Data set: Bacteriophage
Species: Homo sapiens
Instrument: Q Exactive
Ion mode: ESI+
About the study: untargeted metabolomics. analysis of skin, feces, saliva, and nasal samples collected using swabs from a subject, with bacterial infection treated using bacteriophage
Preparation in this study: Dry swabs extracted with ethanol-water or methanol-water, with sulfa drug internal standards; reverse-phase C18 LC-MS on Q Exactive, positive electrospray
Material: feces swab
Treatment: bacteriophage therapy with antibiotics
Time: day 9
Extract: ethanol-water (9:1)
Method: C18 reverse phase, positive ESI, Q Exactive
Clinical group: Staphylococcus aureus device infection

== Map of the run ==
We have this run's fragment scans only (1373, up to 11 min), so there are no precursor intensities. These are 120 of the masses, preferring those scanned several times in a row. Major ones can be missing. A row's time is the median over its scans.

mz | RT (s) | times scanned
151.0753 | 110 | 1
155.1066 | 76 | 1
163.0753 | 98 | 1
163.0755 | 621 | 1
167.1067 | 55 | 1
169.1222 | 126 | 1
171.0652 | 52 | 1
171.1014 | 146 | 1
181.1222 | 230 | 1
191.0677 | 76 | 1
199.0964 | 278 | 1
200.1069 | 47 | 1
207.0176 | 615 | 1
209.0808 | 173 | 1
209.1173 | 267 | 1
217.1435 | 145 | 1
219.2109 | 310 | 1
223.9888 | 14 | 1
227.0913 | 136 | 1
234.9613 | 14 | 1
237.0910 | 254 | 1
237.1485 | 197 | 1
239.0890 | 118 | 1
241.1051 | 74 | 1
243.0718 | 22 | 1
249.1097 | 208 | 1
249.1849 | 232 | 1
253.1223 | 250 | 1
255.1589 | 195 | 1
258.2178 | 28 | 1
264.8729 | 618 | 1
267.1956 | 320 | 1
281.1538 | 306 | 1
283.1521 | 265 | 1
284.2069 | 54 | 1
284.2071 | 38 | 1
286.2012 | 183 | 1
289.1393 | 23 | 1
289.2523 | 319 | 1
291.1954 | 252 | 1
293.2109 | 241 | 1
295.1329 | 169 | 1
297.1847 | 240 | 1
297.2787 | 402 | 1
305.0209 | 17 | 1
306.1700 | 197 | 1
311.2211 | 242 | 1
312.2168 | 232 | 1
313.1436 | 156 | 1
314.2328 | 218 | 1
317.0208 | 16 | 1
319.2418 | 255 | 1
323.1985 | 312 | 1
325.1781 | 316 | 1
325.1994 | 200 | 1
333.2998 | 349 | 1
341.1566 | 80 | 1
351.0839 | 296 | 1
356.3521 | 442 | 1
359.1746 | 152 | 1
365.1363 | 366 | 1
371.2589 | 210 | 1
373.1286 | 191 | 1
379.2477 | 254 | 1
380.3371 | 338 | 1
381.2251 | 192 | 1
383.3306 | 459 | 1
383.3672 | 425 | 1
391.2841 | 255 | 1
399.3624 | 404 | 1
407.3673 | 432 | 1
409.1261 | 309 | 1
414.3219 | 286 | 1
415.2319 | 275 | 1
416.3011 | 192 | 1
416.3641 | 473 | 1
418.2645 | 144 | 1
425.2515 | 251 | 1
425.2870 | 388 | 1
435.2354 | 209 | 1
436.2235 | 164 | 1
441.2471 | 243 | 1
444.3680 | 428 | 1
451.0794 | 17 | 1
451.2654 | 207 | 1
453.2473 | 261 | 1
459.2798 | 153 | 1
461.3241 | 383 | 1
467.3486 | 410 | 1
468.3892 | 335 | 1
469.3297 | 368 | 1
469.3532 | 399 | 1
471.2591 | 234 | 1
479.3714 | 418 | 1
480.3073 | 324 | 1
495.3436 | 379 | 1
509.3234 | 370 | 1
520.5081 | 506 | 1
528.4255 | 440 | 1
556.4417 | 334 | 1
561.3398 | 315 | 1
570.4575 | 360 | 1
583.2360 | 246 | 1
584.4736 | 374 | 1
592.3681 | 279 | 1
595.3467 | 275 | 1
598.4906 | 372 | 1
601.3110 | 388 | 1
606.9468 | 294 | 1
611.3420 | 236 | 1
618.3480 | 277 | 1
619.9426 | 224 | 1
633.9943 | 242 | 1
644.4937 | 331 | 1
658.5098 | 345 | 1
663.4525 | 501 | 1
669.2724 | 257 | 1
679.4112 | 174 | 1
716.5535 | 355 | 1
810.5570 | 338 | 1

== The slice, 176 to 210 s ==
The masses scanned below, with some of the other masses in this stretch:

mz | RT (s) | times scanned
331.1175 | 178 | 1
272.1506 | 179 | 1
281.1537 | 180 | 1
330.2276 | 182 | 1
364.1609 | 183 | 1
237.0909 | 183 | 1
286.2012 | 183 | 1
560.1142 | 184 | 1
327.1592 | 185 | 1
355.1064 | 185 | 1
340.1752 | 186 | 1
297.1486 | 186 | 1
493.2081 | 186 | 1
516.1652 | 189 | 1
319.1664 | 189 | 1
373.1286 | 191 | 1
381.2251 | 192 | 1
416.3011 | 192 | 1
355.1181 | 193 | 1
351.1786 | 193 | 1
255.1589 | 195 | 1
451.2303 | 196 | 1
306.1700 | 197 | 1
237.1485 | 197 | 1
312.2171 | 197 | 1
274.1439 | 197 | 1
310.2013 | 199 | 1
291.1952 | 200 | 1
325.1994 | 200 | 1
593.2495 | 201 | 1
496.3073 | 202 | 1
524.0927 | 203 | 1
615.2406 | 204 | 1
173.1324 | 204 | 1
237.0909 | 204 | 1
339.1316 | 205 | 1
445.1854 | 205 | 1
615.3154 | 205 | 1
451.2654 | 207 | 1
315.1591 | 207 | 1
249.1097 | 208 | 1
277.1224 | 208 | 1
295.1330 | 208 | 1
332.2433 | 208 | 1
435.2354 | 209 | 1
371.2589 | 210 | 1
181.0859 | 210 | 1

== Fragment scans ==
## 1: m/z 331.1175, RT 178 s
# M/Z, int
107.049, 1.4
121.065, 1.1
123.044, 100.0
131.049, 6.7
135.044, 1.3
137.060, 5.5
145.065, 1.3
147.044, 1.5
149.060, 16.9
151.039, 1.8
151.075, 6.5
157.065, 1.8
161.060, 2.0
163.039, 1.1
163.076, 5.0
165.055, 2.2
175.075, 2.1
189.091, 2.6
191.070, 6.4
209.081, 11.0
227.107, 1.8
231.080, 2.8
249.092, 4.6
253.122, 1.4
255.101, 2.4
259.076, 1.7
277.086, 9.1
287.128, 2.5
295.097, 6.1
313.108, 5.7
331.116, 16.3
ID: Tentatively 3,4-bis[(3,4-dihydroxyphenyl)methyl]oxolan-2-one, O=C1OCC(Cc2ccc(O)c(O)c2)C1Cc1ccc(O)c(O)c1 (C18H18O6, [M+H]+). (p = 0.53). Class: Furanoid lignans.
Ranked candidates for C18H18O6 [M+H]+:
3,4-bis[(3,4-dihydroxyphenyl)methyl]oxolan-2-one, O=C1OCC(Cc2ccc(O)c(O)c2)C1Cc1ccc(O)c(O)c1, p=0.53
4,4-bis[(3,4-dihydroxyphenyl)methyl]oxolan-2-one, O=C1CC(Cc2ccc(O)c(O)c2)(Cc2ccc(O)c(O)c2)CO1, p=0.06
none of these, p=0.41
Peak assignments:
331.116 = C18H19O6+ (precursor)
313.108 = C18H17O5+
295.097 = C18H15O4+
277.086 = C18H13O3+
249.092 = C17H13O2+
209.081 = C11H13O4+
191.070 = C11H11O3+
163.076 = C10H11O2+
151.075 = C9H11O2+
149.060 = C9H9O2+
137.060 = C8H9O2+
131.049 = C9H7O+
123.044 = C7H7O2+

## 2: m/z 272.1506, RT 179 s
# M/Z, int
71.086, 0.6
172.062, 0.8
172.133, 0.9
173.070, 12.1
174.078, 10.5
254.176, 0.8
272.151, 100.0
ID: [M+H]+ of C14H17N5O, probably 1,N6-4-Oxo-(2E)-nonenal-adenine, CCCCCC(=O)Cc1cnc2c3[nH]cnc3ncn12. (p = 0.79).
Ranked candidates for C14H17N5O [M+H]+:
1,N6-4-Oxo-(2E)-nonenal-adenine, CCCCCC(=O)Cc1cnc2c3[nH]cnc3ncn12, p=0.79
none of these, p=0.21
Peak assignments:
272.151 = C14H18N5O+ (precursor)
174.078 = C8H8N5+ (*Cc1cnc2c3[nH]cnc3ncn12)
173.070 = C8H7N5+•
172.062 = C8H6N5+ (*Cc1cnc2c3[nH]cnc3ncn12)
71.086 = C5H11+ (*CCCCC)

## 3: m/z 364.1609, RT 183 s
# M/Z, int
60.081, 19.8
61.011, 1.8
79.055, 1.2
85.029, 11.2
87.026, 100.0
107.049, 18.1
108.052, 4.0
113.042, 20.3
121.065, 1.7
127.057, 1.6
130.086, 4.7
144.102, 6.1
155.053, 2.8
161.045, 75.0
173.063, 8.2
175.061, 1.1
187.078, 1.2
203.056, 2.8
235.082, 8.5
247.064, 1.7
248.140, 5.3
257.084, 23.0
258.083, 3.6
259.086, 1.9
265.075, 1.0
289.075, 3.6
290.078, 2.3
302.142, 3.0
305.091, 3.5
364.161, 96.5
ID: Candidate ion formulas, none certain: C16H30NO4S2+, score 0.74. Top candidate: [M+H]+ of C16H29NO4S2. Assuming C16H30NO4S2+: fragments: 257.084 C12H17O4S+, 235.082 C10H19O2S2+, 173.063 C8H13O2S+, 161.045 C7H13S2+, 144.102 C7H14NO2+, 130.086 C6H12NO2+, 113.042 C6H9S+, 107.049 C7H7O+, 87.026 C4H7S+, 85.029 C4H5O2+, 60.081 C3H10N+.

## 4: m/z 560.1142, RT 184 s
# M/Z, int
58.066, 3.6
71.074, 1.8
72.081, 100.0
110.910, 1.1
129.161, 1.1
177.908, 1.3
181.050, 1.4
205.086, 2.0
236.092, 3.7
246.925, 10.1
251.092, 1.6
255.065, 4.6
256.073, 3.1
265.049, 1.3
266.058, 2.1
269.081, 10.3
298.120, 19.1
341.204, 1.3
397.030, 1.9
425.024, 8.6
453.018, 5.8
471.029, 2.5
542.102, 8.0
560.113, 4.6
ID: Candidate ion formulas, none certain: C20H28NNaO14P+, score 0.65; C21H28ClNNaO13+, score 0.09. Top candidate: [M+Na]+ of C20H28NO14P. Assuming C20H28NNaO14P+: assigned ions: 542.102 C20H26NNaO13P+, 425.024 C15H15NaO11P+, 269.081 C16H13O4+, 255.065 C15H11O4+, 246.925 C4HNaO9P+, 72.081 C4H10N+.

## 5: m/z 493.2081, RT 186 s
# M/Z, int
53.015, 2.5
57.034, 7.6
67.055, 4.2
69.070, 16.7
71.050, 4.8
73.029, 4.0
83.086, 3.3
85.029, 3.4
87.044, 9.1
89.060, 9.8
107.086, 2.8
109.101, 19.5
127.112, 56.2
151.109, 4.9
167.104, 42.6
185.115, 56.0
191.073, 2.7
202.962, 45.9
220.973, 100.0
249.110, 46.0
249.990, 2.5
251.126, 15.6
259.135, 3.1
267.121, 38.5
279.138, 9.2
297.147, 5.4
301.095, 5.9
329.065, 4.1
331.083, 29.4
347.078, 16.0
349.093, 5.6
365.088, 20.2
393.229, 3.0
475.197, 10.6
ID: Ion C20H38NaO10S+, likely [M+Na]+ of C20H38O10S; structure open. (p = 0.71).
Peak assignments:
475.197 = C20H36NaO9S+
365.088 = C12H22NaO9S+
349.093 = C12H22NaO8S+
347.078 = C12H20NaO8S+
331.083 = C12H20NaO7S+
301.095 = C10H21O8S+
279.138 = C14H24NaO2S+
251.126 = C12H20NaO4+
220.973 = C4H6NaO7S+
202.962 = C4H4NaO6S+
185.115 = C8H18NaO3+
167.104 = C8H16NaO2+
151.109 = C8H16NaO+
127.112 = C8H15O+
109.101 = C8H13+
89.060 = C4H9O2+
87.044 = C4H7O2+
71.050 = C4H7O+
69.070 = C5H9+
67.055 = C5H7+
57.034 = C3H5O+

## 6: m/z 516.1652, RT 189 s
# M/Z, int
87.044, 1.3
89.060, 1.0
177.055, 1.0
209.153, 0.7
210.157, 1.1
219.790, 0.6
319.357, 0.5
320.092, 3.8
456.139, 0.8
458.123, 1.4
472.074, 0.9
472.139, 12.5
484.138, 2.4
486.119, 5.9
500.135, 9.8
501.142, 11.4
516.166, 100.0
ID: [M+H]+ of C29H25NO8; a weak lead is COc1cc2c(cc1O)CCn1c-2c(-c2ccc(OC)c(OC)c2)c2c3cc(OC)c(O)cc3oc(=O)c21 or something close to it. (p = 0.50).
Peak assignments:
516.166 = C29H26NO8+ (precursor)
501.142 = C28H23NO8+•
500.135 = C28H22NO8+
486.119 = C27H20NO8+
484.138 = C28H22NO7+
472.139 = C27H22NO7+
458.123 = C26H20NO7+
320.092 = C19H14NO4+
177.055 = C10H9O3+
87.044 = C4H7O2+

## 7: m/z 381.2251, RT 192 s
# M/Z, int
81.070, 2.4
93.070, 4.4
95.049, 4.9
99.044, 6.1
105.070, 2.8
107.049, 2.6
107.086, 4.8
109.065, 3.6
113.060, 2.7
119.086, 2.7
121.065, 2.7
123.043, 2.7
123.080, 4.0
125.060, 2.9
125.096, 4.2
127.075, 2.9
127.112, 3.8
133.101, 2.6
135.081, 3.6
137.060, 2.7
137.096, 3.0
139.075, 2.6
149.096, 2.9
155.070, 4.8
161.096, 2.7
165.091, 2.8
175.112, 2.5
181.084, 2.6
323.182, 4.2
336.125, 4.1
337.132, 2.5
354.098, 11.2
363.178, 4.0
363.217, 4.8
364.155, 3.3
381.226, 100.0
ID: Tentative composition C19H34NaO6+. This scan alone may not settle the call. (p = 0.74).
Peak assignments:
381.226 = C19H34NaO6+ (precursor)
323.182 = C16H28NaO5+
181.084 = C8H14NaO3+
175.112 = C12H15O+
165.091 = C10H13O2+
161.096 = C11H13O+
155.070 = C8H11O3+
149.096 = C10H13O+
139.075 = C8H11O2+
137.096 = C9H13O+
137.060 = C8H9O2+
135.081 = C9H11O+
133.101 = C10H13+
127.112 = C8H15O+
127.075 = C7H11O2+
125.096 = C8H13O+
125.060 = C7H9O2+
123.080 = C8H11O+
121.065 = C8H9O+
119.086 = C9H11+
113.060 = C6H9O2+
109.065 = C7H9O+
107.086 = C8H11+
107.049 = C7H7O+
105.070 = C8H9+
99.044 = C5H7O2+
95.049 = C6H7O+
93.070 = C7H9+
81.070 = C6H9+

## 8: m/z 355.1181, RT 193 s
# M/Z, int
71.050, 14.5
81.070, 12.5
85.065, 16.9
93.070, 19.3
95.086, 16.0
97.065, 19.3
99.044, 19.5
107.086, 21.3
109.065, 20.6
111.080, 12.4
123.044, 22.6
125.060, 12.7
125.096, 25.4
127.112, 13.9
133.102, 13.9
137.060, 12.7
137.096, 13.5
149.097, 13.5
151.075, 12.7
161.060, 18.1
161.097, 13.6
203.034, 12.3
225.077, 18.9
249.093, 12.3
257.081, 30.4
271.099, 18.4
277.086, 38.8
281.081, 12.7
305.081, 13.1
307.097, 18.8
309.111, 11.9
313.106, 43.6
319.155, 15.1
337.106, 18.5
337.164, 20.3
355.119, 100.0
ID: Tentative composition C20H19O6+. (p = 0.79).
Peak assignments:
355.119 = C20H19O6+ (precursor)
309.111 = C19H17O4+
307.097 = C19H15O4+
305.081 = C19H13O4+
281.081 = C17H13O4+
277.086 = C18H13O3+
257.081 = C15H13O4+
225.077 = C11H13O5+
203.034 = C11H7O4+
161.097 = C11H13O+
161.060 = C10H9O2+
151.075 = C9H11O2+
149.097 = C10H13O+
137.096 = C9H13O+
137.060 = C8H9O2+
133.102 = C10H13+
125.096 = C8H13O+
125.060 = C7H9O2+
123.044 = C7H7O2+
111.080 = C7H11O+
109.065 = C7H9O+
107.086 = C8H11+
99.044 = C5H7O2+
97.065 = C6H9O+
95.086 = C7H11+
93.070 = C7H9+
85.065 = C5H9O+
81.070 = C6H9+
71.050 = C4H7O+

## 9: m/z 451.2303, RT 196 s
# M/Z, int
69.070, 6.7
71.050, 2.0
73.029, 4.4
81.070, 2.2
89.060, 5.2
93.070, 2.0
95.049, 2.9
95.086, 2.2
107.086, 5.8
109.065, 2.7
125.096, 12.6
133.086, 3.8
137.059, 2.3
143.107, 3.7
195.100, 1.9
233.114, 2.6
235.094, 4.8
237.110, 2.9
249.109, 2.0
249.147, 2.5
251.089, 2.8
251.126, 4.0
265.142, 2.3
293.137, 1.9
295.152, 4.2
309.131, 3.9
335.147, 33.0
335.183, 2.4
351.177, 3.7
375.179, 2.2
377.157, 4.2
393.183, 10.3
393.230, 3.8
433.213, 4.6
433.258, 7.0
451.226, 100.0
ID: Small ions: 143.107 C8H15O2+, 133.086 C6H13O3+, 125.096 C8H13O+, 109.065 C7H9O+, 107.086 C8H11+, 95.086 C7H11+, 95.049 C6H7O+, 93.070 C7H9+, 89.060 C4H9O2+, 81.070 C6H9+, 73.029 C3H5O2+, 69.070 C5H9+. Possible markers: 89.060 (polyethylene glycol unit).

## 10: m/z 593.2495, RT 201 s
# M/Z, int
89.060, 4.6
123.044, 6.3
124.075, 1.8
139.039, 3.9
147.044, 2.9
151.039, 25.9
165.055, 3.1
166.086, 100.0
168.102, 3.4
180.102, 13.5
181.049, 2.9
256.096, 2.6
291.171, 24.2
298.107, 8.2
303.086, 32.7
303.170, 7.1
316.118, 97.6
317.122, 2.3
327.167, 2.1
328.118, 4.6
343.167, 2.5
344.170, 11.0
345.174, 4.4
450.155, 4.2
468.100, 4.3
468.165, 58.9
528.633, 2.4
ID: Small ions: 166.086 C9H12NO2+, 123.044 C7H7O2+. Candidate ion formulas, none certain: C32H37N2O9+, score 0.28.

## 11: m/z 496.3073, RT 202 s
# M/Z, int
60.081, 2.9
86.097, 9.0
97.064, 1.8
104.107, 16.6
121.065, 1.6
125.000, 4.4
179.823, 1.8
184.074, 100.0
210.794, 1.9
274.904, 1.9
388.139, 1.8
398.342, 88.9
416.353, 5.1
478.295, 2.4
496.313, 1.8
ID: Small ions: 104.107 C5H14NO+, 86.097 C5H12N+. Possible markers: 104.107 (choline).

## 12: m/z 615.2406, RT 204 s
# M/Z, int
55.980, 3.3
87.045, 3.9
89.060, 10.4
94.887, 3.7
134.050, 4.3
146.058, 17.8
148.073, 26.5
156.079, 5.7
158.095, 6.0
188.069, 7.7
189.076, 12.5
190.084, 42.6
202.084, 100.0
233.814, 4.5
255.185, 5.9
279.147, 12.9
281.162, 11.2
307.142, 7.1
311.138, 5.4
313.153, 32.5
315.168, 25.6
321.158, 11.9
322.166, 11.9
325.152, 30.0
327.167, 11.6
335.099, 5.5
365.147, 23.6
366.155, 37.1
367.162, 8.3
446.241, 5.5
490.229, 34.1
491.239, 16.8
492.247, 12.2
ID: Small ions: 89.060 C4H9O2+. Candidate ion formulas, none certain: C27H39N2O14+, score 0.20.

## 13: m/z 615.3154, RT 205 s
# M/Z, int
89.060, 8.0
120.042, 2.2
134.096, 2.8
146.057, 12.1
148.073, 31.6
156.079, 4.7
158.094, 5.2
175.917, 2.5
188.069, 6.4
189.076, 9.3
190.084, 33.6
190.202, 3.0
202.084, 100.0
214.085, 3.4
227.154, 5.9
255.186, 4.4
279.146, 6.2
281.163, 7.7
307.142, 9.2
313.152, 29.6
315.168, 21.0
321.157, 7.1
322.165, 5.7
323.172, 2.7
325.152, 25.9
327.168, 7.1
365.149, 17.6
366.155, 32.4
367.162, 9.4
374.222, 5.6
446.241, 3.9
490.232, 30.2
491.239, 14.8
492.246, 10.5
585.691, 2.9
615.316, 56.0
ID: Tentatively Urobilinogen, CCC1=C(C)C(Cc2[nH]c(Cc3[nH]c(CC4NC(=O)C(C)=C4CC)c(C)c3CCC(=O)O)c(CCC(=O)O)c2C)NC1=O (C33H44N4O6, [M+Na]+). (p = 0.63). Class: Tetrapyrroles and derivatives.
Ranked candidates for C33H44N4O6 [M+Na]+:
Urobilinogen, CCC1=C(C)C(Cc2[nH]c(Cc3[nH]c(CC4NC(=O)C(C)=C4CC)c(C)c3CCC(=O)O)c(CCC(=O)O)c2C)NC1=O, p=0.63
CCC1=C(C)C(Cc2[nH]c(Cc3[nH]c(CC4NC(=O)C(CC)=C4C)c(C)c3CCC(=O)O)c(CCC(=O)O)c2C)NC1=O, p=0.04
none of these, p=0.33
Peak assignments:
615.316 = C33H44N4NaO6+ (precursor)
492.246 = C26H35N3NaO5+
491.239 = C26H34N3NaO5+•
490.232 = C26H33N3NaO5+
366.155 = C19H23N2NaO4+•
365.149 = C21H21N2O4+
327.168 = C17H24N2NaO3+
325.152 = C17H22N2NaO3+
322.165 = C17H24NO5+
321.157 = C18H22N2NaO2+
315.168 = C16H24N2NaO3+
313.152 = C16H22N2NaO3+
307.142 = C17H20N2NaO2+
281.163 = C16H22N2NaO+
279.146 = C16H20N2NaO+
255.186 = C17H23N2+
227.154 = C15H19N2+
202.084 = C10H13NNaO2+
190.084 = C9H13NNaO2+
189.076 = C8H13O5+
188.069 = C9H11NNaO2+
158.094 = C9H13NNa+
156.079 = C9H11NNa+
148.073 = C7H11NNaO+
146.057 = C7H9NNaO+

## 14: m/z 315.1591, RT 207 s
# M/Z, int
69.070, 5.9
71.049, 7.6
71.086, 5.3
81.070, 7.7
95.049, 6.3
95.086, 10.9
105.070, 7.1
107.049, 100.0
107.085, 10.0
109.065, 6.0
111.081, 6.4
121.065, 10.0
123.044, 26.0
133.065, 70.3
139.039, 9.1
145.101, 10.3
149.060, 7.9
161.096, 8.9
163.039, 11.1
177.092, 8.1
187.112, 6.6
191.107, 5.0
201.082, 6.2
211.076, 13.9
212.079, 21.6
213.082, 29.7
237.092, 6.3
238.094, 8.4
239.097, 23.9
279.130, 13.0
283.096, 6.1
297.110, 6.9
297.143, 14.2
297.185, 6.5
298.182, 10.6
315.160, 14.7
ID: Ion C19H23O4+, likely [M+H]+ of C19H22O4; structure open. (p = 0.76).
Peak assignments:
315.160 = C19H23O4+ (precursor)
237.092 = C16H13O2+
211.076 = C14H11O2+
191.107 = C12H15O2+
187.112 = C13H15O+
177.092 = C11H13O2+
163.039 = C9H7O3+
161.096 = C11H13O+
149.060 = C9H9O2+
145.101 = C11H13+
139.039 = C7H7O3+
133.065 = C9H9O+
123.044 = C7H7O2+
121.065 = C8H9O+
111.081 = C7H11O+
109.065 = C7H9O+
107.085 = C8H11+
107.049 = C7H7O+
105.070 = C8H9+
95.086 = C7H11+
95.049 = C6H7O+
81.070 = C6H9+
71.086 = C5H11+
71.049 = C4H7O+
69.070 = C5H9+

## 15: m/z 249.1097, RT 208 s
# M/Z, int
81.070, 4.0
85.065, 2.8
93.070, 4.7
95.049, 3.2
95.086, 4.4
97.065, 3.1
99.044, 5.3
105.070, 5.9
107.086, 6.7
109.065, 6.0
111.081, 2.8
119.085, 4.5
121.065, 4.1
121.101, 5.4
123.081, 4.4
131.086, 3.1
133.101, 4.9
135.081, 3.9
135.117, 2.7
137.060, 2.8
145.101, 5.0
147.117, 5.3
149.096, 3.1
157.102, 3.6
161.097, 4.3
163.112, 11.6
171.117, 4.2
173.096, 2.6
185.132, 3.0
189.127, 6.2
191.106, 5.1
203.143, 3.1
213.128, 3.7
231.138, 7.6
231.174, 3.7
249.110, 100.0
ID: Ion C12H18NaO4+, likely [M+Na]+ of C12H18O4; structure open. (p = 0.81).
Peak assignments:
249.110 = C12H18NaO4+ (precursor)
191.106 = C12H15O2+
173.096 = C12H13O+
163.112 = C11H15O+
161.097 = C11H13O+
157.102 = C12H13+
149.096 = C10H13O+
147.117 = C11H15+
145.101 = C11H13+
137.060 = C8H9O2+
135.117 = C10H15+
135.081 = C9H11O+
133.101 = C10H13+
131.086 = C10H11+
123.081 = C8H11O+
121.101 = C9H13+
121.065 = C8H9O+
119.085 = C9H11+
111.081 = C7H11O+
109.065 = C7H9O+
107.086 = C8H11+
105.070 = C8H9+
99.044 = C5H7O2+
97.065 = C6H9O+
95.086 = C7H11+
95.049 = C6H7O+
93.070 = C7H9+
85.065 = C5H9O+
81.070 = C6H9+

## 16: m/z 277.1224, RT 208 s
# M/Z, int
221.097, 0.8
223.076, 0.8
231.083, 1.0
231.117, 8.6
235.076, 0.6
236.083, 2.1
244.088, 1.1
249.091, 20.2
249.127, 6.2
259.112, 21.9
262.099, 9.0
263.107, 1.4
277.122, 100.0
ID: Composition C19H17O2+; not identified further. (p = 1.00).
Peak assignments:
277.122 = C19H17O2+ (precursor)
263.107 = C18H15O2+
262.099 = C18H14O2+•
259.112 = C19H15O+
249.127 = C18H17O+
249.091 = C17H13O2+
231.117 = C18H15+

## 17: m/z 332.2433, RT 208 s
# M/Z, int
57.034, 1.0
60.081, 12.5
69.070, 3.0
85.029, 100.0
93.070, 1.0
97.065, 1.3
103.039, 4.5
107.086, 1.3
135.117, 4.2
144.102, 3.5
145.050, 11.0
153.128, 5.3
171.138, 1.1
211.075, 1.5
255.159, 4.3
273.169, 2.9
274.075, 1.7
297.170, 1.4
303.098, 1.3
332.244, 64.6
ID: CAR 10:0;O, C17H33NO5, [M+H]+; acylcarnitine by its class-specific fragments.
Peak assignments:
332.244 = C17H34NO5+ (precursor)
255.159 = C14H23O4+
153.128 = C10H17O+
145.050 = C6H9O4+
135.117 = C10H15+
103.039 = C4H7O3+
85.029 = C4H5O2+
60.081 = C3H10N+

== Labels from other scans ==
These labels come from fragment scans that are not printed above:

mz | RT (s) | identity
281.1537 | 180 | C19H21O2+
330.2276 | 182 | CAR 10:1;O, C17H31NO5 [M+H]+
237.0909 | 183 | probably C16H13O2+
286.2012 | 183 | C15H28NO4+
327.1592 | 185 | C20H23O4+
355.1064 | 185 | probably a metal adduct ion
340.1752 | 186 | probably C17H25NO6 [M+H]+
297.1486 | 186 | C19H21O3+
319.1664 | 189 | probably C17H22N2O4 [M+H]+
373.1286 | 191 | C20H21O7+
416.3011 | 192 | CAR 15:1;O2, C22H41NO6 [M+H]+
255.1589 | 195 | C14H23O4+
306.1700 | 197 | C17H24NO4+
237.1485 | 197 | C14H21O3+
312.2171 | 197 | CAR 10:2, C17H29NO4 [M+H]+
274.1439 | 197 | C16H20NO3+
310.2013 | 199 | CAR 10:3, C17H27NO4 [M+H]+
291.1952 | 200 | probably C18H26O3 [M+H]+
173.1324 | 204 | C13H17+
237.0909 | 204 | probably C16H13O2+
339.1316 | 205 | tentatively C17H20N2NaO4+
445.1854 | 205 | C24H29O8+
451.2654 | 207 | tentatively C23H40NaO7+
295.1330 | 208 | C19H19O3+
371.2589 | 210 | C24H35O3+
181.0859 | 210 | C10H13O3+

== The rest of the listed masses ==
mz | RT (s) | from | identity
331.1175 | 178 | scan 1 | tentatively 3,4-bis[(3,4-dihydroxyphenyl)methyl]oxolan-2-one, C18H18O6 [M+H]+
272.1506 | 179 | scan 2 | likely 1,N6-4-Oxo-(2E)-nonenal-adenine, C14H17N5O [M+H]+
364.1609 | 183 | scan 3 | not assigned
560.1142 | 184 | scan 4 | not assigned
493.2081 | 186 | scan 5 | probably C20H38O10S [M+Na]+
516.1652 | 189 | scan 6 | tentatively COc1cc2c(cc1O)CCn1c-2c(-c2ccc(OC)c(OC)c2)c2c3cc(OC)c(O)cc3oc(=O)c21 or an isomer, C29H25NO8 [M+H]+
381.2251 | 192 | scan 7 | tentatively C19H34NaO6+
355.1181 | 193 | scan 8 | tentatively C20H19O6+
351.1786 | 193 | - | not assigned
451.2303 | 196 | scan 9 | not assigned
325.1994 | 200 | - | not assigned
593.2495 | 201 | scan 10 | not assigned
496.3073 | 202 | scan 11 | not assigned
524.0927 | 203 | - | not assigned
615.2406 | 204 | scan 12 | not assigned
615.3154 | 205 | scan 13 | tentatively Urobilinogen, C33H44N4O6 [M+Na]+
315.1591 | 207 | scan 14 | probably C19H22O4 [M+H]+
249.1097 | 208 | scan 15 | probably C12H18O4 [M+Na]+
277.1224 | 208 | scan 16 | C19H17O2+
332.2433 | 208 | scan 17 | CAR 10:0;O, C17H33NO5 [M+H]+
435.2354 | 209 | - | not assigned